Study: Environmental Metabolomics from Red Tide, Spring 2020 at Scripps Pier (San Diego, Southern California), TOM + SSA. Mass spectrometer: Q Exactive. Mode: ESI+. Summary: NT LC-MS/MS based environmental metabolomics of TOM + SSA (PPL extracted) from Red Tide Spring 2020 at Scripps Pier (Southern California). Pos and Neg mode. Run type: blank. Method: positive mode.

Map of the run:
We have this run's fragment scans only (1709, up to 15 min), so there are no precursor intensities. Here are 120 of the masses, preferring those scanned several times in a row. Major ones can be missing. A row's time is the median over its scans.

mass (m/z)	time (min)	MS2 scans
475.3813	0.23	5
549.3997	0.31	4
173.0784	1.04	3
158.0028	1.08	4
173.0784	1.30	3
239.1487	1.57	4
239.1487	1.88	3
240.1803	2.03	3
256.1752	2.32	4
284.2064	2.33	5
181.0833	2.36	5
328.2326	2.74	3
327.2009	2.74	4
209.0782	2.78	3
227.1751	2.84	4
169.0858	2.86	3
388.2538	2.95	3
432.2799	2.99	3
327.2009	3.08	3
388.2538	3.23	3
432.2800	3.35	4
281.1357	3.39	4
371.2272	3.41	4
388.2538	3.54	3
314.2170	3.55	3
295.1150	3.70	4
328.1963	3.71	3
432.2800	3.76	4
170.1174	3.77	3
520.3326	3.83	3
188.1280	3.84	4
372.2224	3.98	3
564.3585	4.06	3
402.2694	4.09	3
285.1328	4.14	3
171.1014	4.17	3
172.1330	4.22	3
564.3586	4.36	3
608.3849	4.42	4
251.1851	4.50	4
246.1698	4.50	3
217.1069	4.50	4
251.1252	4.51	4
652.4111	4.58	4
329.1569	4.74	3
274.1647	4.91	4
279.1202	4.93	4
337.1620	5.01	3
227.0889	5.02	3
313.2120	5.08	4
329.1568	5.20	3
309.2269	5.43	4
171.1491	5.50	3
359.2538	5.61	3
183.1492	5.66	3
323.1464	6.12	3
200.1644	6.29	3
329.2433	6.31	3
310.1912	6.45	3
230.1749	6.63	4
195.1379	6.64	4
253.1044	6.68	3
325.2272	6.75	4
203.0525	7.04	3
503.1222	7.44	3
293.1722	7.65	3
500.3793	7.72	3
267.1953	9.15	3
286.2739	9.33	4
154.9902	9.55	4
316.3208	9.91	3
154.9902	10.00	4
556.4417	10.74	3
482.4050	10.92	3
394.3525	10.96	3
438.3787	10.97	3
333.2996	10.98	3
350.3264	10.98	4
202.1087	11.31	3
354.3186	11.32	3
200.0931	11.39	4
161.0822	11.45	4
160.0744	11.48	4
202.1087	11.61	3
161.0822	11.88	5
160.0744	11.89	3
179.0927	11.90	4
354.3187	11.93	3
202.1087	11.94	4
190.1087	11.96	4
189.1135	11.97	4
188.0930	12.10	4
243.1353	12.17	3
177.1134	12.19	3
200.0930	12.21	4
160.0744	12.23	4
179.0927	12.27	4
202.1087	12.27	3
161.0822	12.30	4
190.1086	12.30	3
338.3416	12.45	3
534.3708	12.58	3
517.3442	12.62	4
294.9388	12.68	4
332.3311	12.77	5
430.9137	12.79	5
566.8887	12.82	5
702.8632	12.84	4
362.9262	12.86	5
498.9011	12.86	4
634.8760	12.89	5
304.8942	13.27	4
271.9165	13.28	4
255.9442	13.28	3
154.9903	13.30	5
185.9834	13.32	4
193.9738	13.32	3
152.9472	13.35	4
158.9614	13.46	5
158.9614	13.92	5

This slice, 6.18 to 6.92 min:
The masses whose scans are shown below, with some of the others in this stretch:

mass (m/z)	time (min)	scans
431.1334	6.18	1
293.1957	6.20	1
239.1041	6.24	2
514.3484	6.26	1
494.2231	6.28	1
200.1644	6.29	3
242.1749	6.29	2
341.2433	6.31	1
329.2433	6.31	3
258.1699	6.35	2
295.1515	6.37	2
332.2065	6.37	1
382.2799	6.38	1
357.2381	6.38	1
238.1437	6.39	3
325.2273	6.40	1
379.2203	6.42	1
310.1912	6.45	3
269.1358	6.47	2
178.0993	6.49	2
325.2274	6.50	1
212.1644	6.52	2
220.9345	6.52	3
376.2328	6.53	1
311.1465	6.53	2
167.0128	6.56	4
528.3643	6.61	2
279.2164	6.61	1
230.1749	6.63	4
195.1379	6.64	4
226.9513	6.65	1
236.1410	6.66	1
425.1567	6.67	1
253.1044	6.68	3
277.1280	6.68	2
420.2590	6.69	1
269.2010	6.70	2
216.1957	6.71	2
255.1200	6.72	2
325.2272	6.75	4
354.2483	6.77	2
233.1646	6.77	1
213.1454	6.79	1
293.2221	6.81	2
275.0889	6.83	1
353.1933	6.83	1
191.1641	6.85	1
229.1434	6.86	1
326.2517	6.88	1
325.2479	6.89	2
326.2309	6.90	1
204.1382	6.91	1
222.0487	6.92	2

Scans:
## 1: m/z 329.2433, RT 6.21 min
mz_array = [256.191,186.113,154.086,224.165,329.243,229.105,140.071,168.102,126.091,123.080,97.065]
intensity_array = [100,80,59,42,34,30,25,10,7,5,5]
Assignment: Low-mass fragments fit 154.086 C8H12NO2+, 140.071 C7H10NO2+, 123.080 C8H11O+. No confident formula. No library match.

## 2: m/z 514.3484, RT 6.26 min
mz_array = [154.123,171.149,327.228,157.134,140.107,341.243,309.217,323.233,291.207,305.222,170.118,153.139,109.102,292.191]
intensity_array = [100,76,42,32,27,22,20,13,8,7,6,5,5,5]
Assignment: Tentative composition C26H48N3O7+.
Annotated peaks: m/z 109.102 C8H13+; m/z 140.107 C8H14NO+; m/z 153.139 C9H17N2+; m/z 154.123 C9H16NO+; m/z 157.134 C8H17N2O+; m/z 170.118 C9H16NO2+; m/z 171.149 C9H19N2O+; m/z 291.207 C17H27N2O2+; m/z 292.191 C17H26NO3+; m/z 323.233 C18H31N2O3+; m/z 327.228 C17H31N2O4+

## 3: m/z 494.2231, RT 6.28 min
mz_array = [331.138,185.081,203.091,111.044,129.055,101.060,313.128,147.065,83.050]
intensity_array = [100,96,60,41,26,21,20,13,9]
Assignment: Composition C21H36NO12+; not identified further.
Annotated peaks: m/z 83.050 C5H7O+; m/z 101.060 C5H9O2+; m/z 111.044 C6H7O2+; m/z 129.055 C6H9O3+; m/z 147.065 C6H11O4+; m/z 185.081 C9H13O4+; m/z 203.091 C9H15O5+; m/z 313.128 C15H21O7+

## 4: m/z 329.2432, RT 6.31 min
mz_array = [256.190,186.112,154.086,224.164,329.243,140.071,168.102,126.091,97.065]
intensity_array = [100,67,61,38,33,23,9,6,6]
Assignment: Low-mass fragments fit 126.091 C7H12NO+, 97.065 C6H9O+. No confident formula. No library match.

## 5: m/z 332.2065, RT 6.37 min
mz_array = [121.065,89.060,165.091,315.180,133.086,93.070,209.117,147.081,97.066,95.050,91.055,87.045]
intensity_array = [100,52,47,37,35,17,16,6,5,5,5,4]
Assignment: [M+NH4]+ of C16H26O6, probably 2-[2-[2-[2-(2-phenoxyethoxy)ethoxy]ethoxy]ethoxy]ethanol, OCCOCCOCCOCCOCCOc1ccccc1. Class: Phenol ethers.
Annotated peaks: m/z 87.045 C4H7O2+; m/z 89.060 C4H9O2+ (*CCOCCO); m/z 91.055 C7H7+; m/z 93.070 C7H9+; m/z 95.050 C6H7O+ (*Oc1ccccc1); m/z 97.066 C6H9O+; m/z 121.065 C8H9O+ (*CCOc1ccccc1); m/z 133.086 C6H13O3+ (*CCOCCOCCO); m/z 147.081 C10H11O+; m/z 165.091 C10H13O2+ (*CCOCCOc1ccccc1)
Chance of each structure for C16H26O6 [M+NH4]+: 2-[2-[2-[2-(2-phenoxyethoxy)ethoxy]ethoxy]ethoxy]ethanol, OCCOCCOCCOCCOCCOc1ccccc1, p=0.75; something else, p=0.25

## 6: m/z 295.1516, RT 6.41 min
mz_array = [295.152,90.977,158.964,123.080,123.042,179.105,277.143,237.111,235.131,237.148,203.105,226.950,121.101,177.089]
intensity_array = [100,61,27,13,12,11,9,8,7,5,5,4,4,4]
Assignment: Tentative composition C12H19N6O3+. The call may need more than this one scan.

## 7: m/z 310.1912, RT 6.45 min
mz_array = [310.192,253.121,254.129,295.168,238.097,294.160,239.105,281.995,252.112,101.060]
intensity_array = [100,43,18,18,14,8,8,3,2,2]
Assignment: Likely formula C19H23N3O ([M+H]+, ion C19H24N3O+).
Annotated peaks: m/z 238.097 C14H12N3O+ (C5H12 lost); m/z 239.105 C14H13N3O+•; m/z 253.121 C15H15N3O+•; m/z 254.129 C15H16N3O+ (C4H8 lost); m/z 295.168 C18H21N3O+•; m/z 310.192 precursor

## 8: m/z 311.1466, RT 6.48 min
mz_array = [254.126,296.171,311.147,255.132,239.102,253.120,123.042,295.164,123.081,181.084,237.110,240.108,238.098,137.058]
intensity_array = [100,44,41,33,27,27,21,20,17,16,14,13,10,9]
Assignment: Tentative composition C14H24NaO6+. This scan alone may not settle the call.

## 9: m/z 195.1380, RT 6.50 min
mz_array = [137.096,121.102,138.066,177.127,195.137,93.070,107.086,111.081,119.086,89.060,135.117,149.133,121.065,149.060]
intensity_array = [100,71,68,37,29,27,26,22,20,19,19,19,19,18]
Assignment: Likely formula C12H18O2 ([M+H]+, ion C12H19O2+).
Annotated peaks: m/z 93.070 C7H9+; m/z 107.086 C8H11+ (C4H8O2 lost); m/z 111.081 C7H11O+ (C5H8O lost); m/z 119.086 C9H11+ (C3H8O2 lost); m/z 121.065 C8H9O+ (C4H10O lost); m/z 121.102 C9H13+ (C3H6O2 lost); m/z 135.117 C10H15+ (C2H4O2 lost); m/z 137.096 C9H13O+ (C3H6O lost); m/z 149.133 C11H17+ (CH2O2 lost); m/z 177.127 C12H17O+ (H2O lost); m/z 195.137 precursor

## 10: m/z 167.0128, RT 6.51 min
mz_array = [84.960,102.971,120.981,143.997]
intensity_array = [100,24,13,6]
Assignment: Reads as inorganic or metal-containing ion.

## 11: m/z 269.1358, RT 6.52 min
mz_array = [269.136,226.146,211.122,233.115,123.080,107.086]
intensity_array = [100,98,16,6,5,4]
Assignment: Tentative composition C12H22NaO5+. Another ion of the same compound would help confirm this. Some main peaks are unassigned, so the spectrum may be mixed.

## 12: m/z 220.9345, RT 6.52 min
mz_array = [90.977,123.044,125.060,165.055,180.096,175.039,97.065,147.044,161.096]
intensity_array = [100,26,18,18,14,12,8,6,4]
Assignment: No confident formula. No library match.

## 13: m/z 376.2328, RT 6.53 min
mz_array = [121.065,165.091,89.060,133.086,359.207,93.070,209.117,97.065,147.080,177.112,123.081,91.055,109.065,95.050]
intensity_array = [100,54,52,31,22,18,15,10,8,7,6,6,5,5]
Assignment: [M+NH4]+ of C18H30O7, probably OCCOCCOCCOCCOCCOCCOc1ccccc1. Class: Phenol ethers.
Annotated peaks: m/z 89.060 C4H9O2+ (*CCOCCO); m/z 91.055 C7H7+; m/z 93.070 C7H9+; m/z 95.050 C6H7O+ (*Oc1ccccc1); m/z 97.065 C6H9O+; m/z 109.065 C7H9O+ (*COc1ccccc1); m/z 121.065 C8H9O+ (*CCOc1ccccc1); m/z 123.081 C8H11O+ (*CCOc1ccccc1); m/z 133.086 C6H13O3+ (*CCOCCOCCO); m/z 147.080 C10H11O+; m/z 165.091 C10H13O2+ (*CCOCCOc1ccccc1); m/z 177.112 C8H17O4+ (*CCOCCOCCOCCO); m/z 359.207 C18H31O7+ (NH3 lost)
Chance of each structure for C18H30O7 [M+NH4]+: OCCOCCOCCOCCOCCOCCOc1ccccc1, p=0.76; something else, p=0.24

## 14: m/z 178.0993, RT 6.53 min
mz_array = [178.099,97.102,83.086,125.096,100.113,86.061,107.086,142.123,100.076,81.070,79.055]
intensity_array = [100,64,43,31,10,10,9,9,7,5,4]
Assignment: Tentatively 8-chlorooctanamide, NC(=O)CCCCCCCCl (C8H16ClNO, [M+H]+). Class: Fatty Acyls.
Annotated peaks: m/z 79.055 C6H7+; m/z 81.070 C6H9+; m/z 83.086 C6H11+ (C2H6ClNO lost); m/z 86.061 C4H8NO+ (C4H9Cl lost); m/z 97.102 C7H13+ (CH4ClNO lost); m/z 100.076 C5H10NO+ (C3H7Cl lost); m/z 100.113 C6H14N+ (C2H3ClO lost); m/z 142.123 C8H16NO+ (HCl lost); m/z 178.099 precursor
Chance of each structure for C8H16ClNO [M+H]+: 8-chlorooctanamide, NC(=O)CCCCCCCCl, p=0.64; something else, p=0.36

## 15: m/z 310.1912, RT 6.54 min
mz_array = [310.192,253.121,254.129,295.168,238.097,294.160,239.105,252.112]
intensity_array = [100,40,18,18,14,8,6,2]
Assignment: Likely formula C19H23N3O ([M+H]+, ion C19H24N3O+).
Annotated peaks: m/z 238.097 C14H12N3O+ (C5H12 lost); m/z 239.105 C14H13N3O+•; m/z 253.121 C15H15N3O+•; m/z 295.168 C18H21N3O+•; m/z 310.192 precursor

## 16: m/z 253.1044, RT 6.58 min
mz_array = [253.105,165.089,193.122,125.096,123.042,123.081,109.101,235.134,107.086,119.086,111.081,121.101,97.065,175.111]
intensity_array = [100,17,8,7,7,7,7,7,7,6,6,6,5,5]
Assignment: Tentative composition C11H18NaO5+.
Annotated peaks: m/z 97.065 C6H9O+; m/z 107.086 C8H11+; m/z 109.101 C8H13+; m/z 111.081 C7H11O+; m/z 119.086 C9H11+; m/z 121.101 C9H13+; m/z 123.042 C5H8NaO2+; m/z 123.081 C8H11O+; m/z 125.096 C8H13O+; m/z 165.089 C8H14NaO2+ (C3H4O3 lost); m/z 253.105 precursor

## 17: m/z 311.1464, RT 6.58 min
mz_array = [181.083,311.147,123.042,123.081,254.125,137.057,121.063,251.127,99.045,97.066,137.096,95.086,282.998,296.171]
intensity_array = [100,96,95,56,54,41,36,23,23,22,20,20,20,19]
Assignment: Tentative composition C14H24NaO6+.
Annotated peaks: m/z 95.086 C7H11+; m/z 97.066 C6H9O+; m/z 99.045 C5H7O2+; m/z 121.063 C6H10NaO+; m/z 123.042 C5H8NaO2+; m/z 123.081 C8H11O+; m/z 137.057 C6H10NaO2+; m/z 137.096 C9H13O+; m/z 181.083 C8H14NaO3+; m/z 251.127 C12H20NaO4+ (C2H4O2 lost); m/z 311.147 precursor

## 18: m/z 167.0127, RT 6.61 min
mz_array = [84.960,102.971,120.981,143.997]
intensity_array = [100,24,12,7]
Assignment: Reads as inorganic or metal-containing ion.

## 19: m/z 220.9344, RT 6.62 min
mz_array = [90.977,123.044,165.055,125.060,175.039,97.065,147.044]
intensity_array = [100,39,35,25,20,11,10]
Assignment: No confident formula. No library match.

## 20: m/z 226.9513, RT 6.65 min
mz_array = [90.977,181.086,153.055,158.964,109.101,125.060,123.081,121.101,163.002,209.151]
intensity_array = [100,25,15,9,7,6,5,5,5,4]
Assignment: Reads as salt cluster ion. This scan alone may not settle the call.

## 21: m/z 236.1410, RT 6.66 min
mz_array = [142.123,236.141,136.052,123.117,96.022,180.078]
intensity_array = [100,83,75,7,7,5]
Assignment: Tentative composition C12H23KNO+. Another ion of the same compound would help confirm this.
Annotated peaks: m/z 96.022 C3H7KN+; m/z 123.117 C9H15+; m/z 136.052 C6H11KN+; m/z 142.123 C8H16NO+ (C4H7K lost); m/z 180.078 C8H15KNO+ (C4H8 lost); m/z 236.141 precursor

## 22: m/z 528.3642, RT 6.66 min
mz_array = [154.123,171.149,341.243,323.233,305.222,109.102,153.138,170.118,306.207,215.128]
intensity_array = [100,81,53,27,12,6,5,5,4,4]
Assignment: Low-mass fragments fit 170.118 C9H16NO2+, 109.102 C8H13+. No confident formula. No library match.

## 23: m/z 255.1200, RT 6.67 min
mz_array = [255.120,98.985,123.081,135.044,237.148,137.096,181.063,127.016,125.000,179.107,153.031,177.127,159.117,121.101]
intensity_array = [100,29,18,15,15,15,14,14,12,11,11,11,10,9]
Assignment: Tentative composition C11H20NaO5+. The call may need more than this one scan.
Annotated peaks: m/z 121.101 C9H13+; m/z 123.081 C8H11O+; m/z 135.044 C8H7O2+; m/z 137.096 C9H13O+; m/z 179.107 C11H15O2+; m/z 255.120 precursor

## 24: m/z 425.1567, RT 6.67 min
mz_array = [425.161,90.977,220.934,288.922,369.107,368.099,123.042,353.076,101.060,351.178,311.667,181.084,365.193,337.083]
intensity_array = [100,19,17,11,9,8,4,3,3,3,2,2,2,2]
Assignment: Low-mass fragments fit 101.060 C5H9O2+. No confident formula. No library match.

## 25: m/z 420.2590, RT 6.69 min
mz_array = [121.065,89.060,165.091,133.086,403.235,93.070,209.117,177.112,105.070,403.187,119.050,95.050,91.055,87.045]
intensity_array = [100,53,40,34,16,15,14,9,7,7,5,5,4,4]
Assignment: [M+NH4]+ of C20H34O8, probably OCCOCCOCCOCCOCCOCCOCCOc1ccccc1.
Annotated peaks: m/z 87.045 C4H7O2+; m/z 89.060 C4H9O2+ (*CCOCCO); m/z 91.055 C7H7+; m/z 93.070 C7H9+; m/z 95.050 C6H7O+ (*Oc1ccccc1); m/z 105.070 C8H9+; m/z 119.050 C8H7O+; m/z 121.065 C8H9O+ (*CCOc1ccccc1); m/z 133.086 C6H13O3+ (*CCOCCOCCO); m/z 165.091 C10H13O2+ (*CCOCCOc1ccccc1); m/z 177.112 C8H17O4+ (*CCOCCOCCOCCO); m/z 209.117 C12H17O3+ (*CCOCCOCCOc1ccccc1); m/z 403.235 C20H35O8+ (NH3 lost)
Chance of each structure for C20H34O8 [M+NH4]+: OCCOCCOCCOCCOCCOCCOCCOc1ccccc1, p=0.78; something else, p=0.22

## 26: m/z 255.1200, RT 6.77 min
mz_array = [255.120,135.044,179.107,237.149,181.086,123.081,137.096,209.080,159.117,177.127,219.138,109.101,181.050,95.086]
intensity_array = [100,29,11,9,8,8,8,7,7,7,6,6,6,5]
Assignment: Tentative composition C11H20NaO5+. The call may need more than this one scan.
Annotated peaks: m/z 95.086 C7H11+; m/z 109.101 C8H13+; m/z 123.081 C8H11O+; m/z 135.044 C8H7O2+; m/z 137.096 C9H13O+; m/z 179.107 C11H15O2+; m/z 181.086 C10H13O3+; m/z 255.120 precursor

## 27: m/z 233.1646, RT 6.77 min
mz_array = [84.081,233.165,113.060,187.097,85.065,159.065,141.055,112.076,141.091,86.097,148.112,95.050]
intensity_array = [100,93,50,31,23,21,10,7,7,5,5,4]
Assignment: Likely formula C14H20N2O ([M+H]+, ion C14H21N2O+).
Annotated peaks: m/z 84.081 C5H10N+; m/z 85.065 C5H9O+; m/z 86.097 C5H12N+; m/z 95.050 C6H7O+; m/z 112.076 C6H10NO+; m/z 148.112 C10H14N+ (C4H7NO lost); m/z 233.165 precursor
Chance of each structure for C14H20N2O [M+H]+: CCC(=O)N(c1ccccc1)C1CCNCC1, p=0.25; Cc1cccc(C)c1NC(=O)C1CCCCN1, p=0.17; Pyrrocaine, Cc1cccc(C)c1NC(=O)CN1CCCC1, p=0.10; something else, p=0.48

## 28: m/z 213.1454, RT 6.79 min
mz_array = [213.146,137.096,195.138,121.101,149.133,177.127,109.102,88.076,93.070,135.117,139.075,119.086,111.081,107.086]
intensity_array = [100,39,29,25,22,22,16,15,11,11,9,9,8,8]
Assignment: Low-mass fragments fit 137.096 C9H13O+. No confident formula. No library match.

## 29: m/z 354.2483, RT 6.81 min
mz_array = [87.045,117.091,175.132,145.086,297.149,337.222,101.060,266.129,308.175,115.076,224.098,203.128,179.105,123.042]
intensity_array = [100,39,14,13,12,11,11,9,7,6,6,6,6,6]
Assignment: Neutral losses: NH3 to 337.222. Tentative formulas, best first: C16H36NO7+ 0.82. If right, neutral C16H32O7, [M+NH4]+. Under C16H36NO7+: fragment formulas: 337.222 C16H33O7+, 145.086 C7H13O3+, 117.091 C6H13O2+, 115.076 C6H11O2+, 101.060 C5H9O2+, 87.045 C4H7O2+. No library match.

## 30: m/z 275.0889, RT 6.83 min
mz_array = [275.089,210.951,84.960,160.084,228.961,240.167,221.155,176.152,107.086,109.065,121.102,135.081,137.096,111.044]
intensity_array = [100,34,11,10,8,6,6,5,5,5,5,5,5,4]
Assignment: Low-mass fragments fit 135.081 C9H11O+, 121.102 C9H13+, 111.044 C6H7O2+, 109.065 C7H9O+, 107.086 C8H11+. No confident formula. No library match.

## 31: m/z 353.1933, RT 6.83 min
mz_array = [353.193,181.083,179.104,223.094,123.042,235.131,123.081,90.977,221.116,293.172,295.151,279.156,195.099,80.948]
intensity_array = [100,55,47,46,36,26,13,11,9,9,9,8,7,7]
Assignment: Likely formula C17H30O6 ([M+Na]+, ion C17H30NaO6+).
Annotated peaks: m/z 123.042 C5H8NaO2+; m/z 123.081 C8H11O+; m/z 179.104 C9H16NaO2+; m/z 181.083 C8H14NaO3+; m/z 195.099 C9H16NaO3+; m/z 221.116 C11H18NaO3+; m/z 223.094 C10H16NaO4+; m/z 235.131 C12H20NaO3+; m/z 353.193 precursor

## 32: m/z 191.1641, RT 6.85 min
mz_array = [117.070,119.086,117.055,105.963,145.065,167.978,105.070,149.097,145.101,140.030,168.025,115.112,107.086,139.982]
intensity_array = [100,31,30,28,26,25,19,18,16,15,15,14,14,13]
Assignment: Tentative composition C10H23O3+. The call may need more than this one scan. Some main peaks are unassigned, so the spectrum may be mixed.

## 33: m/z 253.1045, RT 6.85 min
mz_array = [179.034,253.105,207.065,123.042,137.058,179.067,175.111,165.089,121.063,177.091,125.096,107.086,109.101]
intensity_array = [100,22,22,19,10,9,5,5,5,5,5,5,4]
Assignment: Composition C11H18NaO5+; not identified further. Another ion of the same compound would help confirm this. Some main peaks are unassigned, so the spectrum may be mixed.

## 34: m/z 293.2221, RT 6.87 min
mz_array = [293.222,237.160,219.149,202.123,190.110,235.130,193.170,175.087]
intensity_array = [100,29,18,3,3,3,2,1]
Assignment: Tentative composition C17H29N2O2+.
Annotated peaks: m/z 193.170 C12H21N2+; m/z 219.149 C13H19N2O+ (C4H10O lost); m/z 237.160 C13H21N2O2+ (C4H8 lost); m/z 293.222 precursor

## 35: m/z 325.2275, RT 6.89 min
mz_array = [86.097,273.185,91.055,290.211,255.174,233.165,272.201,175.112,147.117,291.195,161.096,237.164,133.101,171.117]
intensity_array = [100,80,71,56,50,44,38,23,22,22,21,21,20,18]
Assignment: [M]+ of C21H29N2O, probably Denatonium, CC[N+](CC)(CC(=O)Nc1c(C)cccc1C)Cc1ccccc1.
Annotated peaks: m/z 86.097 C5H12N+; m/z 91.055 C7H7+ benzyl/tropylium; m/z 133.101 C10H13+; m/z 147.117 C11H15+; m/z 161.096 C11H13O+; m/z 171.117 C13H15+; m/z 175.112 C12H15O+; m/z 233.165 C14H21N2O+ (C7H8 lost)
Chance of each structure for C21H29N2O [M]+: Denatonium, CC[N+](CC)(CC(=O)Nc1c(C)cccc1C)Cc1ccccc1, p=0.83; something else, p=0.17

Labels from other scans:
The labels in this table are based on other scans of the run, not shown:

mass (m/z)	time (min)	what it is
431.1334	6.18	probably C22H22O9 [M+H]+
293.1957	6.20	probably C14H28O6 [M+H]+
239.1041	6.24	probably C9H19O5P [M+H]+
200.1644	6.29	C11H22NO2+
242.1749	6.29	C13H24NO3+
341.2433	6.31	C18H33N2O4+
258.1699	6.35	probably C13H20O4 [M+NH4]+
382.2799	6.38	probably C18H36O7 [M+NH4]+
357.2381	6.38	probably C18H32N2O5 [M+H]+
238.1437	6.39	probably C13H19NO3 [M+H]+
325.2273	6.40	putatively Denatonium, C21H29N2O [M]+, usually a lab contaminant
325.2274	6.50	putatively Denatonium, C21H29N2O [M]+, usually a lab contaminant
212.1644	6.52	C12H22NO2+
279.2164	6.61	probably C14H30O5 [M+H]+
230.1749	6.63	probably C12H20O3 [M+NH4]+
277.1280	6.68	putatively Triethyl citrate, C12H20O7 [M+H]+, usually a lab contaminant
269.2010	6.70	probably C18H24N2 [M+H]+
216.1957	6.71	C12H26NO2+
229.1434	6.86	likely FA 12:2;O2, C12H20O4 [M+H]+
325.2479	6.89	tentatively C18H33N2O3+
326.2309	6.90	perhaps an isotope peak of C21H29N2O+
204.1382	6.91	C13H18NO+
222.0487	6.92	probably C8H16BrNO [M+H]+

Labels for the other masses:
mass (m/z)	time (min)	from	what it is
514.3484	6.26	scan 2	tentatively C26H48N3O7+
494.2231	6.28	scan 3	C21H36NO12+
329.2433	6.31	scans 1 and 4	not assigned
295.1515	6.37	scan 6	tentatively C12H19N6O3+
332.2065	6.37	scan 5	likely 2-[2-[2-[2-(2-phenoxyethoxy)ethoxy]ethoxy]ethoxy]ethanol, C16H26O6 [M+NH4]+, usually a lab contaminant
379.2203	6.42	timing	probably [M+Na]+ of the molecule that gives 357.2381 (C18H32N2O5)
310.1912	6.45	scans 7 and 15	probably C19H23N3O [M+H]+
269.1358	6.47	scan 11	tentatively C12H22NaO5+ (the spectrum may be mixed)
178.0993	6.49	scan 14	tentatively 8-chlorooctanamide, C8H16ClNO [M+H]+
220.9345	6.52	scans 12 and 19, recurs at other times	not assigned (perhaps background, or a peak's tail)
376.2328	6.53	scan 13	likely OCCOCCOCCOCCOCCOCCOc1ccccc1, C18H30O7 [M+NH4]+, usually a lab contaminant
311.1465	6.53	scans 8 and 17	tentatively C14H24NaO6+
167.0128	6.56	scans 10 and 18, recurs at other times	probably an inorganic or metal-containing ion (perhaps background, or a peak's tail)
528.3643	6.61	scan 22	not assigned
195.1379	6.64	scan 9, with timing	probably [M+H-H2O]+ of the molecule that gives 230.1749 (C12H20O3)
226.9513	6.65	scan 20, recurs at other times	probably a salt cluster ion (perhaps background, or a peak's tail)
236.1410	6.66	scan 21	tentatively C12H23KNO+
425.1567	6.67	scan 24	not assigned
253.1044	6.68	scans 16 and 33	tentatively C11H18NaO5+
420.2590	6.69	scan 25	likely OCCOCCOCCOCCOCCOCCOCCOc1ccccc1, C20H34O8 [M+NH4]+, usually a lab contaminant
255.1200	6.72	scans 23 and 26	tentatively C11H20NaO5+
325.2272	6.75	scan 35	likely Denatonium, C21H29N2O [M]+, usually a lab contaminant
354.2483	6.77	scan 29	not assigned
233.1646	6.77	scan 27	probably C14H20N2O [M+H]+
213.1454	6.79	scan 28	not assigned
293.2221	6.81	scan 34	tentatively C17H29N2O2+
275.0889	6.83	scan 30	not assigned
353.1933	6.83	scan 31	probably C17H30O6 [M+Na]+
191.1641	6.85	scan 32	tentatively C10H23O3+ (the spectrum may be mixed)
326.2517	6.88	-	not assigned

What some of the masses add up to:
- At 6.38 min, 2 masses probably come from one molecule, C18H32N2O5: 357.2381 [M+H]+ and 379.2203 [M+Na]+.
- At 6.63 min, 2 masses probably come from one molecule, C12H20O3: 230.1749 [M+NH4]+ and 195.1379 [M+H-H2O]+.